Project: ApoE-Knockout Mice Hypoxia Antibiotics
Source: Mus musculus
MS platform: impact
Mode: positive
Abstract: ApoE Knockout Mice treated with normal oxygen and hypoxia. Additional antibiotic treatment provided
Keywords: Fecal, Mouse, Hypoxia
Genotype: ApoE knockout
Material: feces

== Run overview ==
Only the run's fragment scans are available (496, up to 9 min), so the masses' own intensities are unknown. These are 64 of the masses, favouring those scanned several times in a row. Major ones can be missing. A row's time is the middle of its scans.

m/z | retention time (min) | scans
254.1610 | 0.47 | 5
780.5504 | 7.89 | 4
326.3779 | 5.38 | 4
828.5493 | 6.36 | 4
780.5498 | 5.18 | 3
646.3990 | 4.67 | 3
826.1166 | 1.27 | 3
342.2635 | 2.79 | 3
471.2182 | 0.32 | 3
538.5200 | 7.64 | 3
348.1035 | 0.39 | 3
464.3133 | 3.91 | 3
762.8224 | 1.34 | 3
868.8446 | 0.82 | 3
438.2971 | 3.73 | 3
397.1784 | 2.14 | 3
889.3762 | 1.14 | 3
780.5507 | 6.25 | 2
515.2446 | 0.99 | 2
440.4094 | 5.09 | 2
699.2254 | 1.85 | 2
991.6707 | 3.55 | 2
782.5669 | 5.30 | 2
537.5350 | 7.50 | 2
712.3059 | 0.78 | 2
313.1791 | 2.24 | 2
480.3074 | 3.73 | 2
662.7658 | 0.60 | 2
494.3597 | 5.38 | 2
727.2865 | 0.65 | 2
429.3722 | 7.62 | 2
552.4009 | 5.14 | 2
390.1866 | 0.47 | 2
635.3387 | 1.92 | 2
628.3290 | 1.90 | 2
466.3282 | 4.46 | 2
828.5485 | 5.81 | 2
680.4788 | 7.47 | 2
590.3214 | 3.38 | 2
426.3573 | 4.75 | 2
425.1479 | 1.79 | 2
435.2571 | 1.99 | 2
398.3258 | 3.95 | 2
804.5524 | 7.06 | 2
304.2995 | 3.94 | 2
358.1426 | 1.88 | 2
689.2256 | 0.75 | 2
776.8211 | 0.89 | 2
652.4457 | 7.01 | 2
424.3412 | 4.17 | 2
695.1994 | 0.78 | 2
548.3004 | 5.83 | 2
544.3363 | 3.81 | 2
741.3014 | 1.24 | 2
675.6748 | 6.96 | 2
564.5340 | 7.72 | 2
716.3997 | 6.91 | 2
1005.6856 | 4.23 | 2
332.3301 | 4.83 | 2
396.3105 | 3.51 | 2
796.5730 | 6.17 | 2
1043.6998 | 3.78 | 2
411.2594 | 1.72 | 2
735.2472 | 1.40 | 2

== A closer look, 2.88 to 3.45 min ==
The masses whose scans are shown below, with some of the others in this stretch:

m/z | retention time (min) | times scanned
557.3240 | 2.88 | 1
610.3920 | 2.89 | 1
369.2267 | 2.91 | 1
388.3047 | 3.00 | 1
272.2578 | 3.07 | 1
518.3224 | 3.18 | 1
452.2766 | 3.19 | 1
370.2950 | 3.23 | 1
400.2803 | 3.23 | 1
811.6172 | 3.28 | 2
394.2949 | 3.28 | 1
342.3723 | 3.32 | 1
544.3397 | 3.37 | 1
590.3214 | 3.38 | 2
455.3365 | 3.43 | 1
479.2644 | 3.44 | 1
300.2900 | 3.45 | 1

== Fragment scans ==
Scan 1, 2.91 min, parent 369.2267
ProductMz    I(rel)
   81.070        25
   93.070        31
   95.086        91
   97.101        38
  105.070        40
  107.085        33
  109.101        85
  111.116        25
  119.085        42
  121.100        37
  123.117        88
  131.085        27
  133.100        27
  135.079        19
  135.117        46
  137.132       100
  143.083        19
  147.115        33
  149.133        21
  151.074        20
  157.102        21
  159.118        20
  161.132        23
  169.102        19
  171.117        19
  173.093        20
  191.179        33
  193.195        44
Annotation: Neutral losses: C6H8O6 to 193.195. Likely formula C20H32O6 ([M+H]+, ion C20H33O6+). This scan alone may not settle the call. Confidence 0.76.

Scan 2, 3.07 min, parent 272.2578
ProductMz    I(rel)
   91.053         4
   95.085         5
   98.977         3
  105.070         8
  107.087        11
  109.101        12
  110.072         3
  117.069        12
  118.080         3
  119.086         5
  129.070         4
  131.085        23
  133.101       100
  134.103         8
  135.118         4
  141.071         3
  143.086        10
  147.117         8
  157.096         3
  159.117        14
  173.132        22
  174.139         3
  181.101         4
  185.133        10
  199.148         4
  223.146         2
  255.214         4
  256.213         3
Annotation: Tentative composition C16H34NO2+. Confidence 0.80.

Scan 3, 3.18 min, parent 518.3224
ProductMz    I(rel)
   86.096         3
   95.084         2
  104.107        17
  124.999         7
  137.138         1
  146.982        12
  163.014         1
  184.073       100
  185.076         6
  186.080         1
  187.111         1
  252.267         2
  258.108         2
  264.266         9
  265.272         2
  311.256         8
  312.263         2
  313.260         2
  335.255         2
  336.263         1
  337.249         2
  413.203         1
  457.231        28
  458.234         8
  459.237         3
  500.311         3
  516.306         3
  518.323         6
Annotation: Probably LPC 18:3, C26H48NO7P, as [M+H]+. Confidence 0.74.

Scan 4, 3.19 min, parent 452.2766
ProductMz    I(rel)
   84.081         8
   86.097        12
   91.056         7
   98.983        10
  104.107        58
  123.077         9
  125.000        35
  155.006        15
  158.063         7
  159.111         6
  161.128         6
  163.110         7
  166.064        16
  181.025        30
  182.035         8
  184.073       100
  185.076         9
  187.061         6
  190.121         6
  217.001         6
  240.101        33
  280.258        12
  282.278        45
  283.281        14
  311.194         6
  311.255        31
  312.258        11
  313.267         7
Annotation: Tentative composition C21H43NO7P+. Confidence 0.80. Likely class: Glycerophospholipids.

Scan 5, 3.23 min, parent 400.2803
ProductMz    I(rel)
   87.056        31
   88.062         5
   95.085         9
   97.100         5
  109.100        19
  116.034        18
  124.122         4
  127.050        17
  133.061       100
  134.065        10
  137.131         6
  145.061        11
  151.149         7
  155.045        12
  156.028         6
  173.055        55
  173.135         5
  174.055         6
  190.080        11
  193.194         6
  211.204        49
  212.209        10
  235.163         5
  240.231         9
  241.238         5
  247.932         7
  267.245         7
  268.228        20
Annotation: Tentatively CCCCCCCCCCCCCC(=O)NCC(=O)NC(CC(N)=O)C(=O)O or a related isomer (C20H37N3O5, [M+H]+). Confidence 0.66. Likely class: Carboxylic acids and derivatives.

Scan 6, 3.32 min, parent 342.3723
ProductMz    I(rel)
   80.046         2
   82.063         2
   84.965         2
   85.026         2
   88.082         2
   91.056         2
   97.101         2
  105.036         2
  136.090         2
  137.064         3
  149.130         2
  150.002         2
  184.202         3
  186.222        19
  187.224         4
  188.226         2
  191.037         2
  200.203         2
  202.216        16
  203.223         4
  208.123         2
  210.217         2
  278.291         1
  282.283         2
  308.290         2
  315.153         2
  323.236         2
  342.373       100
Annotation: Tentative composition C22H48NO+. Confidence 0.79. Likely class: Organonitrogen compounds.
Chance of each structure for C22H48NO [M]+:
decyl-(2-hydroxydecyl)-dimethylazanium, CCCCCCCCCC[N+](C)(C)CC(O)CCCCCCCC 0.14
decyl-dimethyl-(nonoxymethyl)azanium, CCCCCCCCCC[N+](C)(C)COCCCCCCCCC 0.06
decoxy-decyl-dimethylazanium, CCCCCCCCCCO[N+](C)(C)CCCCCCCCCC 0.03
none of these 0.77

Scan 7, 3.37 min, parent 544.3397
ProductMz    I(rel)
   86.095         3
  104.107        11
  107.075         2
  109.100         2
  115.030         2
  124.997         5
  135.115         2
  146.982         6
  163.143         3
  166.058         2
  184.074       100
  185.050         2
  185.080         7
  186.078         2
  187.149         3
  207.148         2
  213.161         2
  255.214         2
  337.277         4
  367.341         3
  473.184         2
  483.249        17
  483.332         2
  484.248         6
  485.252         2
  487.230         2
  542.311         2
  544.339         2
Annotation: Likely formula C28H50NO7P ([M+H]+, ion C28H51NO7P+). Confidence 0.74. Likely class: Glycerophospholipids. This scan alone may not settle the call.

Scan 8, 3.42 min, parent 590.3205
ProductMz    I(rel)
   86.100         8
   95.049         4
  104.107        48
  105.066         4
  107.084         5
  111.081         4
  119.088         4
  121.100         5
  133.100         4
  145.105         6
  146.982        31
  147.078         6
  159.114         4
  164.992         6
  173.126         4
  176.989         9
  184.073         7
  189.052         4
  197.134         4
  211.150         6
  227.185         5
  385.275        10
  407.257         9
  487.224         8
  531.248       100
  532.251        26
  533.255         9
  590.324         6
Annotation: Neutral losses: C3H9N to 531.248. A weak lead: LPC 22:6, C30H50NO7P, [M+Na]+. Confidence 0.60.

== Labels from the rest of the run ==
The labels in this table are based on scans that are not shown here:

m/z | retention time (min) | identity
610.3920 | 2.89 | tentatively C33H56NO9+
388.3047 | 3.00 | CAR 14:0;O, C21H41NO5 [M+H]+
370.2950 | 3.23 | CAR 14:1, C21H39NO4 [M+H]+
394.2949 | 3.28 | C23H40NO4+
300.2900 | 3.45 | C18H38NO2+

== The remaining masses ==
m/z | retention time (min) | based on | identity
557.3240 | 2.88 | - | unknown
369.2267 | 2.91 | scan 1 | probably C20H32O6 [M+H]+
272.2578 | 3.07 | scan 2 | tentatively C16H34NO2+
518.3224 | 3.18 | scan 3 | likely LPC 18:3, C26H48NO7P [M+H]+
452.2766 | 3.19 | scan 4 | tentatively C21H43NO7P+
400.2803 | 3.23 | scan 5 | tentatively CCCCCCCCCCCCCC(=O)NCC(=O)NC(CC(N)=O)C(=O)O or an isomer, C20H37N3O5 [M+H]+
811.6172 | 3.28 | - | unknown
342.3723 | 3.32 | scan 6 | tentatively C22H48NO+
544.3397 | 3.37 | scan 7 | probably C28H50NO7P [M+H]+
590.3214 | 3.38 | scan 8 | tentatively LPC 22:6, C30H50NO7P [M+Na]+
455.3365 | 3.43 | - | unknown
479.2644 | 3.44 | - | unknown